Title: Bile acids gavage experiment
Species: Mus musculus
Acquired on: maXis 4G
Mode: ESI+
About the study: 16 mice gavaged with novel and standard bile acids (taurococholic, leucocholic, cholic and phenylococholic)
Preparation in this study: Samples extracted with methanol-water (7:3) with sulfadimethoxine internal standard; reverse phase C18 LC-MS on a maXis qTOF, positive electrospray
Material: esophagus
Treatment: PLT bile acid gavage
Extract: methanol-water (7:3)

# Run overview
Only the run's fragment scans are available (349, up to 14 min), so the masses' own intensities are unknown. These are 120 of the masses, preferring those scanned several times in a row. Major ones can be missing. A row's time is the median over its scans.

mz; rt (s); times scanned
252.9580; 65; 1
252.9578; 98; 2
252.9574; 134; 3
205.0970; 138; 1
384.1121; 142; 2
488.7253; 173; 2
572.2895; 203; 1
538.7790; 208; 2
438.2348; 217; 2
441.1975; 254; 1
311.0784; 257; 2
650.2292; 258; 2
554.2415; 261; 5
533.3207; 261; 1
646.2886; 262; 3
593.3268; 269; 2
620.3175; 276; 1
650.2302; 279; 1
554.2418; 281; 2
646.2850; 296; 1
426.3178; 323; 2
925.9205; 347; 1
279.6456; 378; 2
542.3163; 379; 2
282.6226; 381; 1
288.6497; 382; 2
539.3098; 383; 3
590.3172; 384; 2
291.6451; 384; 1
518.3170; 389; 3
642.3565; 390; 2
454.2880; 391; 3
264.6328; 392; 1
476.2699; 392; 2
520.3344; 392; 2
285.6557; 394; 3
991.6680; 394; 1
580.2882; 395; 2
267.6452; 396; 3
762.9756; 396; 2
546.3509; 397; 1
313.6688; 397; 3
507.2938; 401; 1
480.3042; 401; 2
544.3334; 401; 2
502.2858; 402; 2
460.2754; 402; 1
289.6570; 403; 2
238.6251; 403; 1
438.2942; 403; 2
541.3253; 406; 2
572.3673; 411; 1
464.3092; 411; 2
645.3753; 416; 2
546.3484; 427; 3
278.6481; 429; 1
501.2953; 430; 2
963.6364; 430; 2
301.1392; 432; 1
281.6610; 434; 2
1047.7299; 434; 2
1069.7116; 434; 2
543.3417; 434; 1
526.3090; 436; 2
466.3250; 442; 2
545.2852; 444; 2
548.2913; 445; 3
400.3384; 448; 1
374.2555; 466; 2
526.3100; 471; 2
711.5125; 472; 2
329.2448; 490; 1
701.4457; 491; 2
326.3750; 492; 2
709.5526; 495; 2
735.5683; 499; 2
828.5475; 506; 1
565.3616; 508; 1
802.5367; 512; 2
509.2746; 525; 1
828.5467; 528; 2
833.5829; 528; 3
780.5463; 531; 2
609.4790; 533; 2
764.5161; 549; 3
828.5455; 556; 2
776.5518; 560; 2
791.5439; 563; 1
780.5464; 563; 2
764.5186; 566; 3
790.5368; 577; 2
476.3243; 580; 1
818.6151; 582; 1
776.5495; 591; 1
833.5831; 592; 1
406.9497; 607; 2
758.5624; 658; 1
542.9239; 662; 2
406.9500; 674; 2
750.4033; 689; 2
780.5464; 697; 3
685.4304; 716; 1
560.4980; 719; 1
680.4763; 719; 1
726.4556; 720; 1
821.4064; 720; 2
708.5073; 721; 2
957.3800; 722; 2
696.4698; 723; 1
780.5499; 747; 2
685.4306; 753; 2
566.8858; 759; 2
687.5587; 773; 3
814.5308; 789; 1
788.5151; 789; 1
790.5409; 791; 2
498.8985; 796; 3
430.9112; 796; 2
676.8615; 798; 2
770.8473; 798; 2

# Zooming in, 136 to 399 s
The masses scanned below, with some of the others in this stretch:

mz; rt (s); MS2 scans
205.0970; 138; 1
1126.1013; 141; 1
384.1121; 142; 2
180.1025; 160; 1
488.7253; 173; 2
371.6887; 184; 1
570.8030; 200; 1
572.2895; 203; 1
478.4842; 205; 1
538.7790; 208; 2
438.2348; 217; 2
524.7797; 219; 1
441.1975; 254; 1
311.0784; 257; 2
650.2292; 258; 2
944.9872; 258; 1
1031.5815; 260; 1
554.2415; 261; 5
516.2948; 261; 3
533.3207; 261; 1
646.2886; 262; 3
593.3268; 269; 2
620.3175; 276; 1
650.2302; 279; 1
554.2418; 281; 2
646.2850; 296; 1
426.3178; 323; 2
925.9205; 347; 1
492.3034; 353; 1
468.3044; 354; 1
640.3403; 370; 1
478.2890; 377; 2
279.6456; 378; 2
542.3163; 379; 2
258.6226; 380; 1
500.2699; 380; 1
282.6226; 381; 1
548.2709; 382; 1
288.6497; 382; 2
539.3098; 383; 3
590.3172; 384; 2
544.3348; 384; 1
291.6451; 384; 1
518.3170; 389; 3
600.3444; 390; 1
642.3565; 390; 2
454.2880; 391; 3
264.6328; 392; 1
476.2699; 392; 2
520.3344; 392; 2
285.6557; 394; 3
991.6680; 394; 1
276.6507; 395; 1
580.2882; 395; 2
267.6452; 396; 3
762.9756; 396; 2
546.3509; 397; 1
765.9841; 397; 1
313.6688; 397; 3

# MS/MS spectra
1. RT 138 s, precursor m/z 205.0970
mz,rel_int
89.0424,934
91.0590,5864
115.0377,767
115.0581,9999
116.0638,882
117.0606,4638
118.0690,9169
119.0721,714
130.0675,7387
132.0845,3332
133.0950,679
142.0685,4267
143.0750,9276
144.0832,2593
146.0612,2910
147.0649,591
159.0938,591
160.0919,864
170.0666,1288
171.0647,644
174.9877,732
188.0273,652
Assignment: Mass differences fit C2H5NO2 to 130.0675. The ion is C11H13N2O2+. This scan alone may not settle the call. Much of the strong signal is not assigned to this ion.

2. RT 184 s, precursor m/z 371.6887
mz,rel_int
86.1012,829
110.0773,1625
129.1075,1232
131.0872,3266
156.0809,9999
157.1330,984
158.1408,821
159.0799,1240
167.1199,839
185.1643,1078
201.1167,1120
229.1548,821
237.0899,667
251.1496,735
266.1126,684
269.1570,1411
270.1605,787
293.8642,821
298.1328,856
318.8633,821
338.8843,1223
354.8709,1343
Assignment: No confident formula. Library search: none.

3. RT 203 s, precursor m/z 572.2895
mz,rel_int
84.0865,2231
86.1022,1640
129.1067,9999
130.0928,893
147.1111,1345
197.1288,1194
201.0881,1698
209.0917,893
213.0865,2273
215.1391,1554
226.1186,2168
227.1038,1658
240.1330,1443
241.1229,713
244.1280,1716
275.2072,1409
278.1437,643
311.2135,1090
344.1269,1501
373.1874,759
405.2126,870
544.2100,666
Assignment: Best ion formula, uncertain: C25H42N5O10+. This scan alone may not settle the call. Estimated probability 0.69.

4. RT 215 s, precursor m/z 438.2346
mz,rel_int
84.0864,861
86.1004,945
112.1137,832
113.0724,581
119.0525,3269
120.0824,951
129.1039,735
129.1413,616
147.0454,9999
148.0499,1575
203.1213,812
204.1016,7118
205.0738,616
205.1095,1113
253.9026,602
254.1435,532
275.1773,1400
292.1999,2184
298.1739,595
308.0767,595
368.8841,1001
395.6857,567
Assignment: Assigned product ions: 275.1773 C16H23N2O2+, 204.1016 C12H14NO2+, 147.0454 C9H7O2+. [M+H]+ of C25H31N3O4, probably Dicoumaroyl Spermidine, O=C(C=Cc1ccc(O)cc1)NCCCCNCCCNC(=O)C=Cc1ccc(O)cc1. Estimated probability 0.81.
Ranked candidates for C25H31N3O4 [M+H]+:
  Dicoumaroyl Spermidine, O=C(C=Cc1ccc(O)cc1)NCCCCNCCCNC(=O)C=Cc1ccc(O)cc1 81%
  none of these 19%

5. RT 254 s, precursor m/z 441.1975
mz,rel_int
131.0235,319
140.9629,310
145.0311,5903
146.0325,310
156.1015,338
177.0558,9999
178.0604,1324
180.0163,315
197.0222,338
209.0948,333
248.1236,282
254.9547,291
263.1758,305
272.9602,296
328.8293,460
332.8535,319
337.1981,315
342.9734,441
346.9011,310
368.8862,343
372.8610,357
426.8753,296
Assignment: [M+H]+ of C24H28N2O6, probably Diferuloyl putrescine, COc1cc(C=CC(=O)NCCCCNC(=O)C=Cc2ccc(O)c(OC)c2)ccc1O. This scan alone may not settle the call. Estimated probability 0.78.
Ranked candidates for C24H28N2O6 [M+H]+:
  Diferuloyl putrescine, COc1cc(C=CC(=O)NCCCCNC(=O)C=Cc2ccc(O)c(OC)c2)ccc1O 78%
  none of these 22%

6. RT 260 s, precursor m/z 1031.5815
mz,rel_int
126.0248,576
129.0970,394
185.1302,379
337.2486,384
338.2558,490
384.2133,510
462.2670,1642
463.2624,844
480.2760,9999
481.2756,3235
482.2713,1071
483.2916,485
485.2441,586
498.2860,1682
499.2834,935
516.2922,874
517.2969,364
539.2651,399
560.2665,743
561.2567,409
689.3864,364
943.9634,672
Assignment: The ion is C52H91N2O14S2+. This scan alone may not settle the call. Estimated probability 0.98.
Ranked candidates for C26H45NO7S [2M+H]+:
  Taurocholic acid, CC(CCC(=O)NCCS(=O)(=O)O)C1CCC2C3C(O)CC4CC(O)CCC4(C)C3CC(O)C12C 14%
  taurohyocholic acid, CC(CCC(=O)NCCS(=O)(=O)O)C1CCC2C3C(O)C(O)C4CC(O)CCC4(C)C3CCC12C 3%
  none of these 83%

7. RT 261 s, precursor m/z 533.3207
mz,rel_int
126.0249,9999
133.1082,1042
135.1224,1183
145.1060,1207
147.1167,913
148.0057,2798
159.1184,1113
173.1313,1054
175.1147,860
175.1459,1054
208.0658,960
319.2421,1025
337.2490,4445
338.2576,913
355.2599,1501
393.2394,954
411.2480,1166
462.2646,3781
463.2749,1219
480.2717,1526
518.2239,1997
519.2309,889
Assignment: Assigned ions: 355.2599 C19H35N2O4+, 337.2490 C19H33N2O3+, 148.0057 C4H6NO3S+. [M+NH4]+ of C26H45NO7S; probably taurohyocholic acid, CC(CCC(=O)NCCS(=O)(=O)O)C1CCC2C3C(O)C(O)C4CC(O)CCC4(C)C3CCC12C or a near isomer. Estimated probability 0.76.
Ranked candidates for C26H45NO7S [M+NH4]+:
  taurohyocholic acid, CC(CCC(=O)NCCS(=O)(=O)O)C1CCC2C3C(O)C(O)C4CC(O)CCC4(C)C3CCC12C 17%
  CC(CCC(=O)NCCS(=O)(=O)O)C1CCC2C3(O)CCC4CC(O)CCC4(C)C3CC(O)C12C 6%
  none of these 77%

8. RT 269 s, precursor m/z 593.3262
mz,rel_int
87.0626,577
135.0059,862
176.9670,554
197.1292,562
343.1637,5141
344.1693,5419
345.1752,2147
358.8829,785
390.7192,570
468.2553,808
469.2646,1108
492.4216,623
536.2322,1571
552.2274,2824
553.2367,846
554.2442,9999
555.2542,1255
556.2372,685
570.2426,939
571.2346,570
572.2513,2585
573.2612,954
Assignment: Fragments: 468.2553 C31H34NO3+, 197.1292 C10H17N2O2+. C33H45N4O6+; most likely C33H44N4O6 as [M+H]+. No structure assigned. Much of the strong signal is not assigned to this ion.

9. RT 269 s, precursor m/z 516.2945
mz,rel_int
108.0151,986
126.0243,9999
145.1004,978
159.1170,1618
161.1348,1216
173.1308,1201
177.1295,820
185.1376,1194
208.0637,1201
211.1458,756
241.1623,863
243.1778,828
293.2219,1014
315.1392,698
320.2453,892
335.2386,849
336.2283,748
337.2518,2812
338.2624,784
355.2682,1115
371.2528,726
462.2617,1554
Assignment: Comes out with scan 7, and together they fit one molecule, C26H45NO7S, as [M+NH4]+ there and [M+H]+ here. The ion is then C26H46NO7S+.

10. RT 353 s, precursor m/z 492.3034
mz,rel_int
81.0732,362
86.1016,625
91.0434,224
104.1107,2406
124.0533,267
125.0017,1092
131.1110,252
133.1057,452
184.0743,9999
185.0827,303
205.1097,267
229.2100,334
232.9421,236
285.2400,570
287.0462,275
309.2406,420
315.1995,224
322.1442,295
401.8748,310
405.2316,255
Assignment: C24H47NO7P+; most likely C24H46NO7P as [M+H]+. No structure assigned. Estimated probability 0.81. Likely class: Glycerophospholipids. This scan alone may not settle the call.

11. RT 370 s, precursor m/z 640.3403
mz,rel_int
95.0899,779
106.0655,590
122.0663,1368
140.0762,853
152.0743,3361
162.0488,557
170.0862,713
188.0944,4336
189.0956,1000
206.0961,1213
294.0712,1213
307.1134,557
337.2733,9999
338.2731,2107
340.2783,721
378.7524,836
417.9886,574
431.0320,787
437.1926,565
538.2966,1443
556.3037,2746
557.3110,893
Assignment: Fragments: 556.3037 C28H47NO8P+, 337.2733 C21H37O3+. Tentatively CCCCCC=CCC=CCCCCCCCC(=O)OCC(O)COP(=O)(O)OCCNCC1(O)OCC(O)C(O)C1O or a related isomer (C29H54NO12P, [M+H]+). Estimated probability 0.51.
Ranked candidates for C29H54NO12P [M+H]+:
  CCCCCC=CCC=CCCCCCCCC(=O)OCC(O)COP(=O)(O)OCCNCC1(O)OCC(O)C(O)C1O 44%
  CCCCCC=CCC=CCCCCCCCC(=O)OC(CO)COP(=O)(O)OCCNCC1(O)OCC(O)C(O)C1O 27%
  Hexosyl LPE 18:2, CCCCCC=CCC=CCCCCCCCC(=O)OC(CO)COP(=O)(O)OCCNC1OC(CO)C(O)C(O)C1O 6%
  none of these 23%

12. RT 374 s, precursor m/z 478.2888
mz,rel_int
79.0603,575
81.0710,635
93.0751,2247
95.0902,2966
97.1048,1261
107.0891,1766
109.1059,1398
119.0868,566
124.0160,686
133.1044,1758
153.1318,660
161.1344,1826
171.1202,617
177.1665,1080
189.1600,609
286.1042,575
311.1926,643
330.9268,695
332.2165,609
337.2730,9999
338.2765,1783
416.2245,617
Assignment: LPE 18:2, C23H44NO7P, [M+H]+; lysophosphatidylethanolamine by its class-specific fragments.

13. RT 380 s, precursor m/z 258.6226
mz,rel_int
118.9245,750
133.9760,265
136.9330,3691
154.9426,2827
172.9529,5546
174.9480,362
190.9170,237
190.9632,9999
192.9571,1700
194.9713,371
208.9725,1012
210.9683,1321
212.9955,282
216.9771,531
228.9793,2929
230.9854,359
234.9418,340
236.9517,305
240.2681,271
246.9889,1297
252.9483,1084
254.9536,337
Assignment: Likely inorganic or metal-containing ion. Estimated probability 0.80.

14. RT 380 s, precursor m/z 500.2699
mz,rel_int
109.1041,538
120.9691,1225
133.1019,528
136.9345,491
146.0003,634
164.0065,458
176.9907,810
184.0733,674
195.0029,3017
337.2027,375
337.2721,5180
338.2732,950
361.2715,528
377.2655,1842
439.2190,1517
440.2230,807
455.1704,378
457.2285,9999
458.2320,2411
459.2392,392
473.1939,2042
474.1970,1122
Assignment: Comes out with scan 12, and the two masses fit one molecule, C23H44NO7P, as [M+H]+ there and [M+Na]+ here. So this ion is probably C23H44NNaO7P+.

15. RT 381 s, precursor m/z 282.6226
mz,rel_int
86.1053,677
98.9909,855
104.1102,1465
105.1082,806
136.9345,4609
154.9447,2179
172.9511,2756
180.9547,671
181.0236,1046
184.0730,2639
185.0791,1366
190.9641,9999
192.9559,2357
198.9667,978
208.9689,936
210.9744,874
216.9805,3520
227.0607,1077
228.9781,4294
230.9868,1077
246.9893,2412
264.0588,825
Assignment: Likely inorganic or metal-containing ion. This scan alone may not settle the call. Estimated probability 0.78.

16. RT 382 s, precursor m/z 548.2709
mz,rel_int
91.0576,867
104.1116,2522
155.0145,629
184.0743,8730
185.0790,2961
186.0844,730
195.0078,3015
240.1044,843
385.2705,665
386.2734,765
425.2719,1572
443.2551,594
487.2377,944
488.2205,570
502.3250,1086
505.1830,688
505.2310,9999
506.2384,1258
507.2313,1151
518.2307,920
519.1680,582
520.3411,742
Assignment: Tentatively the lipid LPE 22:6 (C27H44NO7P, [M+Na]+). This scan alone may not settle the call. Estimated probability 0.53.

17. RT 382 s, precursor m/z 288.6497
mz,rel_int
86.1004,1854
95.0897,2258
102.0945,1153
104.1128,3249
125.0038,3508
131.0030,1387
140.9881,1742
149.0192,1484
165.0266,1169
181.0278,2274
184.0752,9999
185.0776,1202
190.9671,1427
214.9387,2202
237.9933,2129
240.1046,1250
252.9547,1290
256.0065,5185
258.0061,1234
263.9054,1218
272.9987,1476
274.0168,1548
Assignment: No confident formula. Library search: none.

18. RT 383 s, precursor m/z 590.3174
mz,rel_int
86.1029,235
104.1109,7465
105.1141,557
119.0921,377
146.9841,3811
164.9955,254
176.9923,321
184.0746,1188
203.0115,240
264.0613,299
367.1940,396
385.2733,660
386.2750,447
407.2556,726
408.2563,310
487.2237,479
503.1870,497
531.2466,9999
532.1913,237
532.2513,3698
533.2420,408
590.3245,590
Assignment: Mass differences fit C3H9N to 531.2466. Assigned ions: 531.2466 C27H41NaO7P+, 487.2237 C25H37NaO6P+, 146.9841 C4H4O4P+. Tentatively the lipid LPC 22:6 (C30H50NO7P, [M+Na]+). Estimated probability 0.61.

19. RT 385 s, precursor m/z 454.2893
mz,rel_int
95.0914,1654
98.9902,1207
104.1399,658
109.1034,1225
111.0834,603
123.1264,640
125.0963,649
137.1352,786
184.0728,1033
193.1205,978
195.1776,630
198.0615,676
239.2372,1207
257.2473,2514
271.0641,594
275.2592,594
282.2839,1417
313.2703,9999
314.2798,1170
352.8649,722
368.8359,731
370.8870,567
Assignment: Assigned ions: 257.2473 C16H33O2+, 239.2372 C16H31O+. The ion is C21H45NO7P+.

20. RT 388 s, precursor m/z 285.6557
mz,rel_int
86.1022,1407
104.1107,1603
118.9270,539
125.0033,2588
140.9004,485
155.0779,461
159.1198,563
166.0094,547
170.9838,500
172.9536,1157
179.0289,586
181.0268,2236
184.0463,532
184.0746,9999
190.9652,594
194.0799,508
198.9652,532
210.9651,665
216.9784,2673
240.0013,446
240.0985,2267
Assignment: Likely inorganic or metal-containing ion. This scan alone may not settle the call. Estimated probability 0.75.

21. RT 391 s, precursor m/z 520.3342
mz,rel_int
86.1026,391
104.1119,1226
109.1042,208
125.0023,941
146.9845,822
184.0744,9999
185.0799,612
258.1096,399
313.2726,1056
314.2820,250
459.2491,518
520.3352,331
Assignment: Assigned ions: 313.2726 C19H37O3+, 184.0744 C5H15NO4P+, 146.9845 C4H4O4P+. C26H51NO7P+; most likely C26H50NO7P as [M+H]+. No structure assigned. Estimated probability 0.95.

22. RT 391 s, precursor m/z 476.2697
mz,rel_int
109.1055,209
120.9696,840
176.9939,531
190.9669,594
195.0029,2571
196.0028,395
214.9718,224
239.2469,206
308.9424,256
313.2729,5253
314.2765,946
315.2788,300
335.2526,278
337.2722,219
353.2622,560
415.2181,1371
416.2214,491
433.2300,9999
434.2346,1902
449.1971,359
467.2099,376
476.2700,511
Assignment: Fragment formulas: 433.2300 C19H39NaO7P+, 313.2729 C19H37O3+, 195.0029 C3H9NaO6P+, 120.9696 C2H2O4P+. Tentatively the lipid LPE 16:0 (C21H44NO7P, [M+Na]+). Estimated probability 0.57.

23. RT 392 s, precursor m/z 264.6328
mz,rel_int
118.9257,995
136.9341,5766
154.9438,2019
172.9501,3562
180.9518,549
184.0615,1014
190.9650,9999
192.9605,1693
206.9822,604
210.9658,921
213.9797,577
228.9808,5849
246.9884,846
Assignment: Likely inorganic or metal-containing ion. Estimated probability 0.80.

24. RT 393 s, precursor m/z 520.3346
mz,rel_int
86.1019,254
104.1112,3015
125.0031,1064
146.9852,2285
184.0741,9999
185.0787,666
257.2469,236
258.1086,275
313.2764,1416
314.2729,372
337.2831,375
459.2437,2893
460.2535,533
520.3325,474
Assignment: Fragment formulas: 313.2764 C19H37O3+, 184.0741 C5H15NO4P+, 146.9852 C4H4O4P+. Tentatively the lipid LPC 18:2 (C26H50NO7P, [M+H]+). Estimated probability 0.53.

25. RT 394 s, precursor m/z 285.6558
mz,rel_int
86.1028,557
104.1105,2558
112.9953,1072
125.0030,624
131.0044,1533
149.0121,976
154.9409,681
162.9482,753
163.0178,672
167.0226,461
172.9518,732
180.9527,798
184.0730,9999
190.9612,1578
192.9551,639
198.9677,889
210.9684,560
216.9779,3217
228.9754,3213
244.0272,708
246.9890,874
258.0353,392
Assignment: Likely inorganic or metal-containing ion. This scan alone may not settle the call. Estimated probability 0.72.

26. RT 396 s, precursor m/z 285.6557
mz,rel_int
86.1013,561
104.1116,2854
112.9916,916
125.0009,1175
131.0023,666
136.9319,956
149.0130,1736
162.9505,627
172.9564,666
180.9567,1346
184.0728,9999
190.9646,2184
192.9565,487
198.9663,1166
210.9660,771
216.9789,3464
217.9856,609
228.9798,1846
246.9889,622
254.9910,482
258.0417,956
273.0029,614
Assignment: Likely inorganic or metal-containing ion. This scan alone may not settle the call. Estimated probability 0.71.

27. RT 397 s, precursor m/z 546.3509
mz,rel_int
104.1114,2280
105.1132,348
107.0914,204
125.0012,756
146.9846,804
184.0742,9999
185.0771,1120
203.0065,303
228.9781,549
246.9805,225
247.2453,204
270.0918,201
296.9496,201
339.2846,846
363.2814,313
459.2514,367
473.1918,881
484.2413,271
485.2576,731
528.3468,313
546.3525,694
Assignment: Fragments: 184.0742 C5H15NO4P+, 146.9846 C4H4O4P+, 125.0012 C2H6O4P+. Tentatively the lipid LPC 20:3 (C28H52NO7P, [M+H]+). Estimated probability 0.69.

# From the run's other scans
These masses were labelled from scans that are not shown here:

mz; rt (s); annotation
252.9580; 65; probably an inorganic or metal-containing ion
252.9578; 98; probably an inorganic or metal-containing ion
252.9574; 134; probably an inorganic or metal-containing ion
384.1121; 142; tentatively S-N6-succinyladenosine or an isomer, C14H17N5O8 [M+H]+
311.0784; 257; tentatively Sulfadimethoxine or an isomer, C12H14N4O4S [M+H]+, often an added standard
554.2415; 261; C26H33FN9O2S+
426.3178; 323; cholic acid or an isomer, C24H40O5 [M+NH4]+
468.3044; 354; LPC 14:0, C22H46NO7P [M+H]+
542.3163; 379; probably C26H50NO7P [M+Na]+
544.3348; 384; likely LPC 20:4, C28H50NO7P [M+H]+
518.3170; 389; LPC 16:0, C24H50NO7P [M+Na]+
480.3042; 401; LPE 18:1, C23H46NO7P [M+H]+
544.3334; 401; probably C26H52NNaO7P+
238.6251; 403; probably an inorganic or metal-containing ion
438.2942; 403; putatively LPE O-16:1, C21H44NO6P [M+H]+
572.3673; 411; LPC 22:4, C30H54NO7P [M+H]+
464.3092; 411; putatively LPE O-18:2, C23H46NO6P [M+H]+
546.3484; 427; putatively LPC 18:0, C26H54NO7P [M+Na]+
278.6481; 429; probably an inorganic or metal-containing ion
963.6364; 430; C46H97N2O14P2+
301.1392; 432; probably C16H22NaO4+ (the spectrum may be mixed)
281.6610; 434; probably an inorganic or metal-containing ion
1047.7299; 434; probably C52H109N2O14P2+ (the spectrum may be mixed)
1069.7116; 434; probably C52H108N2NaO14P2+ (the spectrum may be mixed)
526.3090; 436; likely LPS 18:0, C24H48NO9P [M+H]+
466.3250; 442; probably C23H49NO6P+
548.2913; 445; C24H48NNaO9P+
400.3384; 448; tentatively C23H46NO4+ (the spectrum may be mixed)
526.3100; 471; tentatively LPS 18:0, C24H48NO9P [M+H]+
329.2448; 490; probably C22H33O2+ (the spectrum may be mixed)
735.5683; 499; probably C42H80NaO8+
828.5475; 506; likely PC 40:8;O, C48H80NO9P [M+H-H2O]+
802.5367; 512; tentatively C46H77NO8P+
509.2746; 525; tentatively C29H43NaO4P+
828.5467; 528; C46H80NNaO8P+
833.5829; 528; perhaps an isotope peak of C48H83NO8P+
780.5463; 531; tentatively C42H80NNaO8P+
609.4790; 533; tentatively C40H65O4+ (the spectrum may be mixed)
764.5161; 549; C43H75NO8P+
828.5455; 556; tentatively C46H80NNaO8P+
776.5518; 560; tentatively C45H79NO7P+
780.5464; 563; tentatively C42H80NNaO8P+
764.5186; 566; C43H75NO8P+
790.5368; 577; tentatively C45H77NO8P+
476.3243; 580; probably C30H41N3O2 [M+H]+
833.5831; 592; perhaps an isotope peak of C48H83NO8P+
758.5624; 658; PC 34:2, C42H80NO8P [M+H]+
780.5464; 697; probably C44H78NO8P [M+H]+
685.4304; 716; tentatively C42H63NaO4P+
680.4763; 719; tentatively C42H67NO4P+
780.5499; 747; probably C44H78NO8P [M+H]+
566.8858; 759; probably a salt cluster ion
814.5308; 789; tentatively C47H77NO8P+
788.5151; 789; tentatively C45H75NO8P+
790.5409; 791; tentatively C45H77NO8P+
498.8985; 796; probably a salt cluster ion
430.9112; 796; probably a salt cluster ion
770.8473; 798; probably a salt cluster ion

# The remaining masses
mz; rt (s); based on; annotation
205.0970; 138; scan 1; probably C11H13N2O2+ (the spectrum may be mixed)
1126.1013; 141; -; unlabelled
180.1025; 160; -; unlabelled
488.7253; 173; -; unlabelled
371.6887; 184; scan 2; unlabelled
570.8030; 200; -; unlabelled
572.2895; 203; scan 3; tentatively C25H42N5O10+
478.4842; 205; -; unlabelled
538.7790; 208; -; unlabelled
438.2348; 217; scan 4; likely Dicoumaroyl Spermidine, C25H31N3O4 [M+H]+
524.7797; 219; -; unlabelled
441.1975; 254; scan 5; likely Diferuloyl putrescine, C24H28N2O6 [M+H]+
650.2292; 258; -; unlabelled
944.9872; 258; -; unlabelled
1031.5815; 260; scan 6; probably C52H91N2O14S2+
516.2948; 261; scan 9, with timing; probably [M+H]+ of the molecule that gives 533.3207 (likely taurohyocholic acid or an isomer)
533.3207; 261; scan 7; likely taurohyocholic acid or an isomer, C26H45NO7S [M+NH4]+
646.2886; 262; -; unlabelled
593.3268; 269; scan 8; probably C33H44N4O6 [M+H]+ (the spectrum may be mixed)
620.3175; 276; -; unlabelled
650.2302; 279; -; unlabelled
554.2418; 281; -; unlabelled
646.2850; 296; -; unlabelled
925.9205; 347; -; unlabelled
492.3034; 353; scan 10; probably C24H46NO7P [M+H]+
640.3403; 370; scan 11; tentatively CCCCCC=CCC=CCCCCCCCC(=O)OCC(O)COP(=O)(O)OCCNCC1(O)OCC(O)C(O)C1O or an isomer, C29H54NO12P [M+H]+
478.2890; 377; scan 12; LPE 18:2, C23H44NO7P [M+H]+
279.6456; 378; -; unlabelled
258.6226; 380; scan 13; probably an inorganic or metal-containing ion
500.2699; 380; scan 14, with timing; probably [M+Na]+ of the molecule that gives 478.2890 (LPE 18:2)
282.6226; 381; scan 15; probably an inorganic or metal-containing ion
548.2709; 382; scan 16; tentatively LPE 22:6, C27H44NO7P [M+Na]+
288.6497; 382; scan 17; unlabelled
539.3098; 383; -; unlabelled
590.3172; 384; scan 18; tentatively LPC 22:6, C30H50NO7P [M+Na]+
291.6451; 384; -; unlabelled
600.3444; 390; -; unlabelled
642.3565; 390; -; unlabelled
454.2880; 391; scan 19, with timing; probably [M+H]+ of the molecule that gives 476.2699 (tentatively LPE 16:0)
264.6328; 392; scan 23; probably an inorganic or metal-containing ion
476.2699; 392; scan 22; tentatively LPE 16:0, C21H44NO7P [M+Na]+
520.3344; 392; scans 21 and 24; tentatively LPC 18:2, C26H50NO7P [M+H]+
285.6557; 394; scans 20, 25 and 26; probably an inorganic or metal-containing ion
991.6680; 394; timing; probably [2M+H]+ of the molecule that gives 518.3170 (LPC 16:0)
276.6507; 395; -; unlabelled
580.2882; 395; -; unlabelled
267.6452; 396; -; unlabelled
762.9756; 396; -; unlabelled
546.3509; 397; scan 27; tentatively LPC 20:3, C28H52NO7P [M+H]+
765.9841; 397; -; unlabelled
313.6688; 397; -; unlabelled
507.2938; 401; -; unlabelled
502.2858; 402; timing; probably [M+Na]+ of the molecule that gives 480.3042 (LPE 18:1)
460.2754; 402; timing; probably [M+Na]+ of the molecule that gives 438.2942 (putatively LPE O-16:1)
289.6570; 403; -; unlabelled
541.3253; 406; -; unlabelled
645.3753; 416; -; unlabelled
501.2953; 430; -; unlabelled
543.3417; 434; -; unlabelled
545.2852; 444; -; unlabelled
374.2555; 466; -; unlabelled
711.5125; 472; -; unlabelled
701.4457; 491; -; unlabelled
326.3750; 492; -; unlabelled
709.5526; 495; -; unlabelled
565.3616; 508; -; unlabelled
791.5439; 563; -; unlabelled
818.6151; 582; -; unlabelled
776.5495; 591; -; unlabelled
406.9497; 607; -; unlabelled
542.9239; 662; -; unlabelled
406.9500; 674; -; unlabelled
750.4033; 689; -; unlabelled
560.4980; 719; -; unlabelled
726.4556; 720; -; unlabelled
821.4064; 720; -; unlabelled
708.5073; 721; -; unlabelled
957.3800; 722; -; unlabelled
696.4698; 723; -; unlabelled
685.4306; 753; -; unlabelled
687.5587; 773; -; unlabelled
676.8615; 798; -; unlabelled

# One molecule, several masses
- At 261 s, 2 masses probably come from one molecule, likely taurohyocholic acid or an isomer (C26H45NO7S): 533.3207 [M+NH4]+ and 516.2948 [M+H]+.
- At 377 s, 2 masses probably come from one molecule, LPE 18:2 (C23H44NO7P): 478.2890 [M+H]+ and 500.2699 [M+Na]+.
- At 389 s, 2 masses probably come from one molecule, LPC 16:0 (C24H50NO7P): 518.3170 [M+Na]+ and 991.6680 [2M+H]+.
- At 392 s, 2 masses probably come from one molecule, tentatively LPE 16:0 (C21H44NO7P): 476.2699 [M+Na]+ and 454.2880 [M+H]+.
- At 401 s, 2 masses probably come from one molecule, LPE 18:1 (C23H46NO7P): 480.3042 [M+H]+ and 502.2858 [M+Na]+.
- At 403 s, 2 masses probably come from one molecule, putatively LPE O-16:1 (C21H44NO6P): 438.2942 [M+H]+ and 460.2754 [M+Na]+.